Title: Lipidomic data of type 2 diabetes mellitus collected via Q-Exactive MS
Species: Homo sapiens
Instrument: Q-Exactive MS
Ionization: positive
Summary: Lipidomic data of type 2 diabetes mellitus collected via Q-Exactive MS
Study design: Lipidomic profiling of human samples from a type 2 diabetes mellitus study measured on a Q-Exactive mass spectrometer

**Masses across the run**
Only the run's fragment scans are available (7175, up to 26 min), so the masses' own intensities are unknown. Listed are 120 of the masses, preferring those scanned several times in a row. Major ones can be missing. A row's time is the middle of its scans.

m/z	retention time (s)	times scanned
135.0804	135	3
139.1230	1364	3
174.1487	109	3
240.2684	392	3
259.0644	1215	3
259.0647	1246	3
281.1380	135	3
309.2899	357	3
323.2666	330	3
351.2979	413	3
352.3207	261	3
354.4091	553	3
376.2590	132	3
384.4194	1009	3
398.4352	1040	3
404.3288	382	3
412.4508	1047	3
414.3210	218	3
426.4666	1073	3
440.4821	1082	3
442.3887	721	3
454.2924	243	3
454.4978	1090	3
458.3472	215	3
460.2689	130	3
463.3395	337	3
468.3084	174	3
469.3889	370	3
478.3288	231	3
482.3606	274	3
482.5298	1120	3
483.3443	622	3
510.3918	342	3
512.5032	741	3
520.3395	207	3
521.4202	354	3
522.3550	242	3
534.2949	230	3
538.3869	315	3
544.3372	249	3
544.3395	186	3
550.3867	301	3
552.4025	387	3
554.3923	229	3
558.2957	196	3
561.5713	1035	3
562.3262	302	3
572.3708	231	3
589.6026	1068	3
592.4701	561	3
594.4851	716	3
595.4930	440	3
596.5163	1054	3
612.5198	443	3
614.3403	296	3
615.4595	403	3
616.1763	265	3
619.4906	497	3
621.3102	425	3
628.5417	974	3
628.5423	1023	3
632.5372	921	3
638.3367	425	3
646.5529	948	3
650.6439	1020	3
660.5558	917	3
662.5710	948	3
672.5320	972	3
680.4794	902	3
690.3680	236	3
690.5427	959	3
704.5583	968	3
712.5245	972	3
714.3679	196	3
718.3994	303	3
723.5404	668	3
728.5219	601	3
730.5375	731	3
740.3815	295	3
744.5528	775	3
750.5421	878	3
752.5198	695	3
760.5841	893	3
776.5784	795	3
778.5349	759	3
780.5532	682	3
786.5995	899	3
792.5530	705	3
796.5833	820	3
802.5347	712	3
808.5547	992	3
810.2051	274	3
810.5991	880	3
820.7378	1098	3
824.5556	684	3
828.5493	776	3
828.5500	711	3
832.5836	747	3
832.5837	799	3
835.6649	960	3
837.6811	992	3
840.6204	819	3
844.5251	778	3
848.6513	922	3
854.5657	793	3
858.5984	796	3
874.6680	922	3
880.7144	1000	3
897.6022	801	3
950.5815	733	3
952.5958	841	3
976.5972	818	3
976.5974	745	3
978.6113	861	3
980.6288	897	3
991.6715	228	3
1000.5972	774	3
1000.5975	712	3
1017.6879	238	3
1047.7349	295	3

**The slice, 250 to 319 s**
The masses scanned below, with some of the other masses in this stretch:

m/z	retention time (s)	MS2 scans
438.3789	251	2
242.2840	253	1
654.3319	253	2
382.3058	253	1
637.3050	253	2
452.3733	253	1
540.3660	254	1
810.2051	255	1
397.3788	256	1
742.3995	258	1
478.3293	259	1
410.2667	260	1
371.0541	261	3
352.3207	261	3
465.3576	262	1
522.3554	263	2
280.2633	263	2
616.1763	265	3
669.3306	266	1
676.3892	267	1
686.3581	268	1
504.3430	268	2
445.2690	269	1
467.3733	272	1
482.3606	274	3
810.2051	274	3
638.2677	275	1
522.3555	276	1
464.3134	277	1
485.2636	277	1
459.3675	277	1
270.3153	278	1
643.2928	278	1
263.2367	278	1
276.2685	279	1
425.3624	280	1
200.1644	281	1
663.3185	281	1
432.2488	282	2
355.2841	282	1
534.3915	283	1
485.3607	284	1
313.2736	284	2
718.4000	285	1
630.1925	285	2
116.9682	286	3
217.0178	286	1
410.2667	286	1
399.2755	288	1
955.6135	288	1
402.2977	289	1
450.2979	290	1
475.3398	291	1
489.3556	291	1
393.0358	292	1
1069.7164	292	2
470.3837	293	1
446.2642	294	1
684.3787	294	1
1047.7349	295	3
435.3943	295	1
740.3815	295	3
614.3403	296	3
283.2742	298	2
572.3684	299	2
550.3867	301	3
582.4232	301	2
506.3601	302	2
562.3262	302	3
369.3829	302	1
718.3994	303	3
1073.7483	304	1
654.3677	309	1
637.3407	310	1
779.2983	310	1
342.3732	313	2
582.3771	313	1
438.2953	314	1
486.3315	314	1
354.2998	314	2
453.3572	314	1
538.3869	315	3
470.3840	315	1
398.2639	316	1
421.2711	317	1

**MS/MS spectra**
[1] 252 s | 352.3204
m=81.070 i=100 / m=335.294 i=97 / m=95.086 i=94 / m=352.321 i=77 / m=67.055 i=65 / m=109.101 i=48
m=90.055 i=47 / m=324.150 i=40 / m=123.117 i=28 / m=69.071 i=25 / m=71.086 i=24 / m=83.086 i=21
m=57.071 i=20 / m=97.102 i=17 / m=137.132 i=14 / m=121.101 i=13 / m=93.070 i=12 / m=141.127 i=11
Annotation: Composition C22H42NO2+; not identified further.
Peaks:
352.321 = C22H42NO2+ precursor
335.294 = C22H39O2+ (loss of NH3)
141.127 = C9H17O+
137.132 = C10H17+
123.117 = C9H15+
121.101 = C9H13+
109.101 = C8H13+
97.102 = C7H13+
95.086 = C7H11+
93.070 = C7H9+
90.055 = C3H8NO2+
83.086 = C6H11+
81.070 = C6H9+
71.086 = C5H11+
69.071 = C5H9+
67.055 = C5H7+
57.071 = C4H9+

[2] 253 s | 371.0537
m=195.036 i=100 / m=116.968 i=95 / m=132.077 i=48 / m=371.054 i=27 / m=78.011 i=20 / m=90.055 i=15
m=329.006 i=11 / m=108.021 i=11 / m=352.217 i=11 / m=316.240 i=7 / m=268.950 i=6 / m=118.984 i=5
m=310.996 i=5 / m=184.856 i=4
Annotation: Likely metal adduct ion. A better scan would help confirm this.

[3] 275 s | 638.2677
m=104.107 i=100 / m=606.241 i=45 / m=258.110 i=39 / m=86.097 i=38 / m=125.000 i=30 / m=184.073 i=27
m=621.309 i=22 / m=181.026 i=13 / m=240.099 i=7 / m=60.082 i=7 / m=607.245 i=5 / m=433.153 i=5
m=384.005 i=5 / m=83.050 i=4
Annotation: By mass alone: 104.107 C5H14NO+, 86.097 C5H12N+. Commonly read as 104.107 (choline), though other structures fit. Formula: undetermined. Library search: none.

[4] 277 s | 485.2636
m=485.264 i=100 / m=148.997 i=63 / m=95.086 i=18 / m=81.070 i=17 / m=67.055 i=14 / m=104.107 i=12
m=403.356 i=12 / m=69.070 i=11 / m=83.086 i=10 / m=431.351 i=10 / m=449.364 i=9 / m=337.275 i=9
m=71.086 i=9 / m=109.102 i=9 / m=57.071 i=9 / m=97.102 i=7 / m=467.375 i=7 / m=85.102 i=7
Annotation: [M+Na]+ of C23H43O7P; a weak lead is CCCCCC=CCC=CCCCCCCCC(=O)OCC(O)COP(=O)(O)OCC or something close to it. Likely class: Glycerophospholipids.
Candidates for C23H43O7P [M+Na]+, with the chance of each:
CCCCCC=CCC=CCCCCCCCC(=O)OCC(O)COP(=O)(O)OCC, p=38%
CCCCCC=CCC=CCCCCCCCC(=O)OCC(O)COP(=O)(OC)OC (in silico), p=8%
none of these, p=54%
Peaks:
485.264 = C23H43NaO7P+ precursor
337.275 = C21H37O3+
148.997 = C2H7NaO4P+
109.102 = C8H13+
97.102 = C7H13+
95.086 = C7H11+
85.102 = C6H13+
83.086 = C6H11+
81.070 = C6H9+
71.086 = C5H11+
69.070 = C5H9+
67.055 = C5H7+
57.071 = C4H9+

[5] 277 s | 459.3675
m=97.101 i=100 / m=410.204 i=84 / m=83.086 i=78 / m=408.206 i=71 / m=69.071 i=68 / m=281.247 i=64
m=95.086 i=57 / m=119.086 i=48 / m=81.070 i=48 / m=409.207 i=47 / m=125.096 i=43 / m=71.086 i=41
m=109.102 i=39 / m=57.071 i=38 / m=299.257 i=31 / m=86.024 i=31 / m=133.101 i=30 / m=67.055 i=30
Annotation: By mass alone: 119.086 C9H11+, 109.102 C8H13+, 97.101 C7H13+, 95.086 C7H11+, 86.024 C3H4NO2+, 83.086 C6H11+, 81.070 C6H9+, 71.086 C5H11+, 69.071 C5H9+, 67.055 C5H7+. Formula: undetermined. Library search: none.

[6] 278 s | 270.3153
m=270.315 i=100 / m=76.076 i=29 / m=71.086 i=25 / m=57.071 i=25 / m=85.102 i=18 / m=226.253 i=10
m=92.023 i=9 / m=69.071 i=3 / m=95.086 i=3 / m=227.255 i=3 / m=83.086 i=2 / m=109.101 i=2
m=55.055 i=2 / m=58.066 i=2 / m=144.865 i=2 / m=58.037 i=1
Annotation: Composition C18H40N+; not identified further. Likely class: Organonitrogen compounds.
Peaks:
270.315 = C18H40N+ precursor
226.253 = C15H32N+ (loss of C3H8)
85.102 = C6H13+
83.086 = C6H11+
71.086 = C5H11+
69.071 = C5H9+
58.066 = C3H8N+
57.071 = C4H9+
55.055 = C4H7+

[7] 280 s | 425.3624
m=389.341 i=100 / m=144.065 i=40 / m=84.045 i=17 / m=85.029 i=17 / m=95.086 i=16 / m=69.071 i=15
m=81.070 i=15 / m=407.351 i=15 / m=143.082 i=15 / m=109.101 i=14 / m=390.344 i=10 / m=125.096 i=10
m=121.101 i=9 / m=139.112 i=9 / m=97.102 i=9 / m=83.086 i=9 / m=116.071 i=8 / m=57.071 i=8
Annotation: Ion formula probably C26H49O4+.
Peaks:
389.341 = C26H45O2+ (loss of 2 H2O)
139.112 = C9H15O+
125.096 = C8H13O+
121.101 = C9H13+
109.101 = C8H13+
97.102 = C7H13+
95.086 = C7H11+
85.029 = C4H5O2+
83.086 = C6H11+
81.070 = C6H9+
69.071 = C5H9+
57.071 = C4H9+

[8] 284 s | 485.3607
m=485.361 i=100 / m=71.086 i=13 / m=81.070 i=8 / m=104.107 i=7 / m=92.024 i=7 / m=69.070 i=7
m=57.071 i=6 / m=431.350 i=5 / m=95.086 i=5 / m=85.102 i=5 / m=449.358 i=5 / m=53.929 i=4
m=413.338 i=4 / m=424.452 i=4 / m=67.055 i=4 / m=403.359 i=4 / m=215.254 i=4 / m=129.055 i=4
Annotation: By mass alone: 129.055 C6H9O3+, 104.107 C5H14NO+, 95.086 C7H11+, 85.102 C6H13+, 81.070 C6H9+, 71.086 C5H11+, 69.070 C5H9+. Commonly read as 104.107 (choline), though other structures fit. Formula: undetermined. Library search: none.

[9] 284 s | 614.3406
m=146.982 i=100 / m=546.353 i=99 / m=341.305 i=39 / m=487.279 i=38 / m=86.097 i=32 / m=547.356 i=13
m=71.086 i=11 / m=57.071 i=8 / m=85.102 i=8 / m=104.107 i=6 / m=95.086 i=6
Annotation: By mass alone: 104.107 C5H14NO+, 95.086 C7H11+, 86.097 C5H12N+, 85.102 C6H13+, 71.086 C5H11+. Commonly read as 86.097 (leucine or isoleucine immonium), though other structures fit. Formula: undetermined. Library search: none.

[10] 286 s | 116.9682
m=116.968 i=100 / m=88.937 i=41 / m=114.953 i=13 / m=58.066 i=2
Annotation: Likely inorganic or metal-containing ion.

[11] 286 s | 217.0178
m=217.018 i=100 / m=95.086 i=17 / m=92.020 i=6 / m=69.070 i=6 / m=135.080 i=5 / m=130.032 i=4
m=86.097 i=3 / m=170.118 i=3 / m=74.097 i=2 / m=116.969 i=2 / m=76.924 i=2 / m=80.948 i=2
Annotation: Formula: undetermined. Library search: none.

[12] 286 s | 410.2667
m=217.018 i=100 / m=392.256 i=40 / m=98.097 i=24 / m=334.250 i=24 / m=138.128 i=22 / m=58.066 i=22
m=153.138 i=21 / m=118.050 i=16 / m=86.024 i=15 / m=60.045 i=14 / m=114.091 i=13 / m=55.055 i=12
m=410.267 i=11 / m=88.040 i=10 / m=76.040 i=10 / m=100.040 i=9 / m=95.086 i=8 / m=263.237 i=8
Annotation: By mass alone: 138.128 C9H16N+, 118.050 C4H8NO3+, 114.091 C6H12NO+, 100.040 C4H6NO2+, 98.097 C6H12N+, 95.086 C7H11+, 88.040 C3H6NO2+, 86.024 C3H4NO2+, 76.040 C2H6NO2+. Formula: undetermined. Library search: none.

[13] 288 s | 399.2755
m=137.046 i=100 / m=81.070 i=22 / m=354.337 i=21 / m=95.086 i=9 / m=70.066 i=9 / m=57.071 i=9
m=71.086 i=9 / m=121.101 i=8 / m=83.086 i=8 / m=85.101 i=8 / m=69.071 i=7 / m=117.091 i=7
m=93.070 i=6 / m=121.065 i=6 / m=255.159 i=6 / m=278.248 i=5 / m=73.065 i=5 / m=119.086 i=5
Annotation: By mass alone: 137.046 C5H5N4O+, 121.101 C9H13+, 121.065 C8H9O+, 119.086 C9H11+, 117.091 C6H13O2+, 95.086 C7H11+, 93.070 C7H9+, 85.101 C6H13+, 83.086 C6H11+, 81.070 C6H9+, 73.065 C4H9O+, 71.086 C5H11+, 70.066 C4H8N+. Ranked ion formulas (unconfirmed): C23H35N4O2+, score 0.16. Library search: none.

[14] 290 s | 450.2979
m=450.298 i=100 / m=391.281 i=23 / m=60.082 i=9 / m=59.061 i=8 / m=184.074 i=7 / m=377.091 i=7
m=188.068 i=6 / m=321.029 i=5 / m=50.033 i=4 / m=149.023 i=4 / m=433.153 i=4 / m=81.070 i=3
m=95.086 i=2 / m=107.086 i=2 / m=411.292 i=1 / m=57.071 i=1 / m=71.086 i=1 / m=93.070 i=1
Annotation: By mass alone: 107.086 C8H11+, 95.086 C7H11+, 93.070 C7H9+, 81.070 C6H9+, 71.086 C5H11+. Formula: undetermined. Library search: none.

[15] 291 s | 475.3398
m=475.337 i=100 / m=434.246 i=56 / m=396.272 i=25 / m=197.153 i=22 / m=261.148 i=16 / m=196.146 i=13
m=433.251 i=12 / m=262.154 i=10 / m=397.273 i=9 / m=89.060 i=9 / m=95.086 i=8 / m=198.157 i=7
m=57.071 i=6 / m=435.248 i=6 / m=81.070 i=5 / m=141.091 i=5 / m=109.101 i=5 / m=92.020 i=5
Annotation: By mass alone: 141.091 C8H13O2+, 109.101 C8H13+, 89.060 C4H9O2+, 81.070 C6H9+, 57.071 C4H9+. Commonly read as 89.060 (polyethylene glycol unit), though other structures fit. Formula: undetermined. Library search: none.

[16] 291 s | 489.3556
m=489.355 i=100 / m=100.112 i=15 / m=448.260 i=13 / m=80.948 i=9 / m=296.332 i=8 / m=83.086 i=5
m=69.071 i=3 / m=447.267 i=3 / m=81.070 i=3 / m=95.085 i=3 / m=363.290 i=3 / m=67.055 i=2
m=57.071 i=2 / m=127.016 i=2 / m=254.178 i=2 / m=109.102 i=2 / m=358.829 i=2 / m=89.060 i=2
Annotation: Ion formula probably C28H50NaO5+. Another ion of the same compound would help confirm this.

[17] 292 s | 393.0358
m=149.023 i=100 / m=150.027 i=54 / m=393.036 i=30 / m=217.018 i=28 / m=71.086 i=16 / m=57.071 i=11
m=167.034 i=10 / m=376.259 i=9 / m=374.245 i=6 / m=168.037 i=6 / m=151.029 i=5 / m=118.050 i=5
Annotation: By mass alone: 149.023 C8H5O3+, 71.086 C5H11+. Commonly read as 149.023 (phthalate), though other structures fit. Formula: undetermined. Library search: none.

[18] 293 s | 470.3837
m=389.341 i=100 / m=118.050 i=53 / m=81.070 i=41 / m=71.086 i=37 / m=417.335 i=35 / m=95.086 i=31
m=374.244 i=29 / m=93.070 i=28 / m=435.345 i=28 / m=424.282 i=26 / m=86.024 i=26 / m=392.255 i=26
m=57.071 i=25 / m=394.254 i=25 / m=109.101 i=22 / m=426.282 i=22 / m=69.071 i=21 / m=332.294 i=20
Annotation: Ion formula probably C27H52NO5+.
Peaks:
389.341 = C26H45O2+
109.101 = C8H13+
95.086 = C7H11+
93.070 = C7H9+
81.070 = C6H9+
71.086 = C5H11+
69.071 = C5H9+
57.071 = C4H9+

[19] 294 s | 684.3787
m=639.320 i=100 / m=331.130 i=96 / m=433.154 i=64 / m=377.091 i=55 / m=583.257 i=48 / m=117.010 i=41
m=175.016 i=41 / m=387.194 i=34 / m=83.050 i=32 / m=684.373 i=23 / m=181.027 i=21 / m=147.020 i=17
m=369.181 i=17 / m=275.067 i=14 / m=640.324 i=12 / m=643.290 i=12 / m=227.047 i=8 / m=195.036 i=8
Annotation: By mass alone: 83.050 C5H7O+. Formula: undetermined. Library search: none.

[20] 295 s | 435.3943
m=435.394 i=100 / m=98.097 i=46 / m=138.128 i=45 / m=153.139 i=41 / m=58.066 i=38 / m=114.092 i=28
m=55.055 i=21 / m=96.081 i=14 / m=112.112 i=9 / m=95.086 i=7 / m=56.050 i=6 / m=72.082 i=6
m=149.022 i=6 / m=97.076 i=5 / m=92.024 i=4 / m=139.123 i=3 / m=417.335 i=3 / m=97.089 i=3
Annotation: Ranked ion formulas (unconfirmed): C27H51N2O2+, score 0.57. If right, neutral C27H50N2O2, [M+H]+. Assuming C27H51N2O2+: fragment formulas: 153.139 C9H17N2+, 139.123 C8H15N2+, 138.128 C9H16N+, 114.092 C6H12NO+, 112.112 C7H14N+, 98.097 C6H12N+, 97.076 C5H9N2+, 96.081 C6H10N+, 95.086 C7H11+, 72.082 C4H10N+, 58.066 C3H8N+, 56.050 C3H6N+, 55.055 C4H7+. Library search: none.

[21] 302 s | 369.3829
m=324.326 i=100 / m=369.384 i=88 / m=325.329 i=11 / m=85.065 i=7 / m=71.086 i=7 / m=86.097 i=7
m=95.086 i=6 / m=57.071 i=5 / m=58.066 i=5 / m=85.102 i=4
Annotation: Composition C23H49N2O+; not identified further.

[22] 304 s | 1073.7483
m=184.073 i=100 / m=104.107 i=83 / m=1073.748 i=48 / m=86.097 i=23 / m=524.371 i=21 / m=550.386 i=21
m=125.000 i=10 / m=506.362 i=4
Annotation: By mass alone: 104.107 C5H14NO+, 86.097 C5H12N+. Commonly read as 104.107 (choline), though other structures fit. Formula: undetermined. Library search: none.

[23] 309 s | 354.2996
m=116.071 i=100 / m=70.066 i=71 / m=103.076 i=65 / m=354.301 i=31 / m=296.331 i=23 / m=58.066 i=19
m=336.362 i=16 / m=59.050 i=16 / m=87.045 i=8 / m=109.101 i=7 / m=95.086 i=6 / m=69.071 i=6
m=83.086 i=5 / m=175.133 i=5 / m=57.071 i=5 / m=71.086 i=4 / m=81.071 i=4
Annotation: [M+H]+ of C21H39NO3; probably N-Palmitoyl proline, CCCCCCCCCCCCCCCC(=O)N1CCCC1C(=O)O or a near isomer. Likely class: Carboxylic acids and derivatives.
Peaks:
354.301 = C21H40NO3+ precursor
175.133 = C9H19O3+
116.071 = C5H10NO2+
109.101 = C8H13+
103.076 = C5H11O2+
95.086 = C7H11+
87.045 = C4H7O2+
83.086 = C6H11+
81.071 = C6H9+
71.086 = C5H11+
70.066 = C4H8N+
69.071 = C5H9+
59.050 = C3H7O+
58.066 = C3H8N+
57.071 = C4H9+

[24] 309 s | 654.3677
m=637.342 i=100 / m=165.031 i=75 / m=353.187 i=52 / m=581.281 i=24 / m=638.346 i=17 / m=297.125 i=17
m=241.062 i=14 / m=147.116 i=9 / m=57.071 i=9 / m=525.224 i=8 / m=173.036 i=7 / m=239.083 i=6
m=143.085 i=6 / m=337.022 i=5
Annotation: Losses from the precursor: NH3 to 637.342. By mass alone: 143.085 C11H11+, 57.071 C4H9+. Formula: undetermined. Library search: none.

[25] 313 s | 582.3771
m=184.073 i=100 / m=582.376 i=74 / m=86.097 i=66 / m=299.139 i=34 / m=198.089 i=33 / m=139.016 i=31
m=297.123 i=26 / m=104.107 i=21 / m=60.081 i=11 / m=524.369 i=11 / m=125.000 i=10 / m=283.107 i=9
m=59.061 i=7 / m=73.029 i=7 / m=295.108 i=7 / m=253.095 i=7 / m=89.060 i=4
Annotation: Ion formula probably C28H57NO9P+. Likely class: Glycerophospholipids.
Peaks:
582.376 = C28H57NO9P+ precursor
198.089 = C6H17NO4P+
184.073 = C5H15NO4P+
139.016 = C3H8O4P+
125.000 = C2H6O4P+
104.107 = C5H14NO+
89.060 = C4H9O2+
86.097 = C5H12N+
73.029 = C3H5O2+
60.081 = C3H10N+

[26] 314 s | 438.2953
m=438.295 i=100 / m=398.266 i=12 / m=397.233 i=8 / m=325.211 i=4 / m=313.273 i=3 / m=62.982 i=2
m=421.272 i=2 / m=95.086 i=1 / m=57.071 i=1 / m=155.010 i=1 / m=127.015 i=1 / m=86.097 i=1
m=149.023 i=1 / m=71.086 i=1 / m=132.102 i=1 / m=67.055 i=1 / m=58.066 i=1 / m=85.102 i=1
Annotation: By mass alone: 149.023 C8H5O3+, 132.102 C6H14NO2+, 95.086 C7H11+, 86.097 C5H12N+, 71.086 C5H11+. Formula: undetermined. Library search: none.

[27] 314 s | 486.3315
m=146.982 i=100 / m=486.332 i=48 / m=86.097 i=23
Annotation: C24H50NNaO5P+; most likely C24H50NO5P as [M+Na]+. No structure assigned.
Peaks:
486.332 = C24H50NNaO5P+ precursor
146.982 = C2H5NaO4P+
86.097 = C5H12N+

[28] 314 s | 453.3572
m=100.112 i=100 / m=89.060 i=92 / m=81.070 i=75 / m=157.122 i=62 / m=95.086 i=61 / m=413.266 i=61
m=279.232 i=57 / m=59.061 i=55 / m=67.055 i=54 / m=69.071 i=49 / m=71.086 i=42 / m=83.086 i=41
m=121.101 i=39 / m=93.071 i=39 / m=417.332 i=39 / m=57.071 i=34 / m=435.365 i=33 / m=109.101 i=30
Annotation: Ion formula probably C27H49O5+.
Peaks:
279.232 = C18H31O2+
157.122 = C9H17O2+
121.101 = C9H13+
109.101 = C8H13+
95.086 = C7H11+
93.071 = C7H9+
83.086 = C6H11+
81.070 = C6H9+
71.086 = C5H11+
69.071 = C5H9+
67.055 = C5H7+
57.071 = C4H9+

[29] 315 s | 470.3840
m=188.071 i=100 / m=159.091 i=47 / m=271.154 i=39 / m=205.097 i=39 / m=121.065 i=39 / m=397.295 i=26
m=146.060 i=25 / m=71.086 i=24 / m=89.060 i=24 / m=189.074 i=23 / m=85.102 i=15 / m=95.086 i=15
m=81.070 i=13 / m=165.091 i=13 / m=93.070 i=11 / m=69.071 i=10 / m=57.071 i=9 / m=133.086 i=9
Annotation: Composition C27H52NO5+; not identified further. A better scan would help confirm this.
Peaks:
397.295 = C23H41O5+ (loss of C4H11N)
271.154 = C14H23O5+
165.091 = C10H13O2+
121.065 = C8H9O+
95.086 = C7H11+
93.070 = C7H9+
85.102 = C6H13+
81.070 = C6H9+
71.086 = C5H11+
69.071 = C5H9+
57.071 = C4H9+

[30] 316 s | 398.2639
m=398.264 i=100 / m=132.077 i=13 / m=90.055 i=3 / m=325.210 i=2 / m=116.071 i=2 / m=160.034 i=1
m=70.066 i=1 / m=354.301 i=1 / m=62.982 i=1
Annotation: Comes out with scan 23, and together they fit one molecule, C21H39NO3, as [M+H]+ there and [M+2Na-H]+ here. Without that clue: By mass alone: 116.071 C5H10NO2+, 90.055 C3H8NO2+, 70.066 C4H8N+. Ranked ion formulas (unconfirmed): C20H36N3O5+, score 0.16. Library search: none.

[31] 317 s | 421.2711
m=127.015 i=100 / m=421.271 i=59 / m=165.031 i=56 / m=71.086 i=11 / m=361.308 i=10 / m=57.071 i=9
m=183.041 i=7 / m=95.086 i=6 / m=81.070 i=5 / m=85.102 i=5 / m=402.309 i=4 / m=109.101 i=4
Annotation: Ion formula probably C21H42O6P+. Another ion of the same compound would help confirm this.
Peaks:
421.271 = C21H42O6P+ precursor
165.031 = C5H10O4P+
127.015 = C2H8O4P+
109.101 = C8H13+
95.086 = C7H11+
85.102 = C6H13+
81.070 = C6H9+
71.086 = C5H11+
57.071 = C4H9+

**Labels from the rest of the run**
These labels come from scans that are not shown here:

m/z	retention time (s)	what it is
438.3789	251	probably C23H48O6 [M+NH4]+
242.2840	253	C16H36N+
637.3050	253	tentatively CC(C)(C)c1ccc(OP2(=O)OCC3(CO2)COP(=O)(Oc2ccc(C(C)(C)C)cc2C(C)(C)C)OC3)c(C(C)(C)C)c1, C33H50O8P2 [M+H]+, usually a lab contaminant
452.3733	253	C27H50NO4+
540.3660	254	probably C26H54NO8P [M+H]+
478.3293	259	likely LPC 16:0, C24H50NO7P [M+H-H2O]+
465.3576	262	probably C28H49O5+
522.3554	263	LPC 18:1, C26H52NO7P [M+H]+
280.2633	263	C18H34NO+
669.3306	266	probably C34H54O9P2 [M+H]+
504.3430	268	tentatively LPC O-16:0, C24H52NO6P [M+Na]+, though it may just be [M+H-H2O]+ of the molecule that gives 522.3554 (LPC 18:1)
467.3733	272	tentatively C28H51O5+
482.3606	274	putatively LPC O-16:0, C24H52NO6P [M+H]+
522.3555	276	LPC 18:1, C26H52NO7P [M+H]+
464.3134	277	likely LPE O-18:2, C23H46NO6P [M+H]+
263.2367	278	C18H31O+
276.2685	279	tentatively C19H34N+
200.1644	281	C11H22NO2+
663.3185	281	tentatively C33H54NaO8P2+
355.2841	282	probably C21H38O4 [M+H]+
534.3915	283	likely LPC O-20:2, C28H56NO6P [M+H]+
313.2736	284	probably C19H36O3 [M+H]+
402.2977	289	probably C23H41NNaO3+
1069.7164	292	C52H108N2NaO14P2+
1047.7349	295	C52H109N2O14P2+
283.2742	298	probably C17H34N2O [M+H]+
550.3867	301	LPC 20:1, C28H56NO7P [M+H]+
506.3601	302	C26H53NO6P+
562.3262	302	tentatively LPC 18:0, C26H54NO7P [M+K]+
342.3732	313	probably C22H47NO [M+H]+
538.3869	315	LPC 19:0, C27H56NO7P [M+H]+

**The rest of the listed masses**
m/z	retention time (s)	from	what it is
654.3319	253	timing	probably [M+NH4]+ of the molecule that gives 637.3050 (C33H50O8P2), usually a lab contaminant
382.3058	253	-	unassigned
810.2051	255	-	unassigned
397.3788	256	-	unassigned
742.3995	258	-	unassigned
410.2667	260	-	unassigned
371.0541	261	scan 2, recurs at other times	probably a metal adduct ion (perhaps background, or a peak's tail)
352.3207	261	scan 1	C22H42NO2+
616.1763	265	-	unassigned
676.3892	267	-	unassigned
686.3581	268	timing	probably [M+NH4]+ of the molecule that gives 669.3306 (C34H54O9P2)
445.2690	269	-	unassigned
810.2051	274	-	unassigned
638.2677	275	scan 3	unassigned
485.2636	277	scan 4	tentatively CCCCCC=CCC=CCCCCCCCC(=O)OCC(O)COP(=O)(O)OCC or an isomer, C23H43O7P [M+Na]+
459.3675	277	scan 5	unassigned
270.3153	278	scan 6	C18H40N+
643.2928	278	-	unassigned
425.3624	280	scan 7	tentatively C26H49O4+
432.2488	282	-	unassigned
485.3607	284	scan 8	unassigned
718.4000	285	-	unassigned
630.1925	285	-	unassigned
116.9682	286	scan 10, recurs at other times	probably an inorganic or metal-containing ion (perhaps background, or a peak's tail)
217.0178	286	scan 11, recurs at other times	unassigned (perhaps background, or a peak's tail)
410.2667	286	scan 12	unassigned
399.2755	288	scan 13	unassigned
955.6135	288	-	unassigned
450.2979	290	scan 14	unassigned
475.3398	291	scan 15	unassigned
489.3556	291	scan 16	tentatively C28H50NaO5+
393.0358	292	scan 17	unassigned
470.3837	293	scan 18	tentatively C27H52NO5+
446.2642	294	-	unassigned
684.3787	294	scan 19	unassigned
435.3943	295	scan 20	unassigned
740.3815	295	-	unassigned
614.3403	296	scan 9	unassigned
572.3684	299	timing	probably [M+Na]+ of the molecule that gives 550.3867 (LPC 20:1)
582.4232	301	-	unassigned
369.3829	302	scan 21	probably C23H49N2O+
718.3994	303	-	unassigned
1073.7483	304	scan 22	unassigned
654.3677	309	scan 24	unassigned
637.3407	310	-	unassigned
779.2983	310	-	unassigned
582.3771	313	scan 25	tentatively C28H57NO9P+
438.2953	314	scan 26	unassigned
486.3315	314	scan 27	probably C24H50NO5P [M+Na]+
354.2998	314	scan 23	likely N-Palmitoyl proline or an isomer, C21H39NO3 [M+H]+
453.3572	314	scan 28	tentatively C27H49O5+
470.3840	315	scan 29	probably C27H52NO5+
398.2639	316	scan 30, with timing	probably [M+2Na-H]+ of the molecule that gives 354.2998 (likely N-Palmitoyl proline or an isomer)
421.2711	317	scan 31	tentatively C21H42O6P+

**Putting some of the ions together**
- At 253 s, 2 masses probably come from one molecule, tentatively CC(C)(C)c1ccc(OP2(=O)OCC3(CO2)COP(=O)(Oc2ccc(C(C)(C)C)cc2C(C)(C)C)OC3)c(C(C)(C)C)c1 (C33H50O8P2), usually a lab contaminant: 637.3050 [M+H]+ and 654.3319 [M+NH4]+.
- At 266 s, 2 masses probably come from one molecule, C34H54O9P2: 669.3306 [M+H]+ and 686.3581 [M+NH4]+.
- At 301 s, 2 masses probably come from one molecule, LPC 20:1 (C28H56NO7P): 550.3867 [M+H]+ and 572.3684 [M+Na]+.
- At 314 s, 2 masses probably come from one molecule, likely N-Palmitoyl proline or an isomer (C21H39NO3): 354.2998 [M+H]+ and 398.2639 [M+2Na-H]+.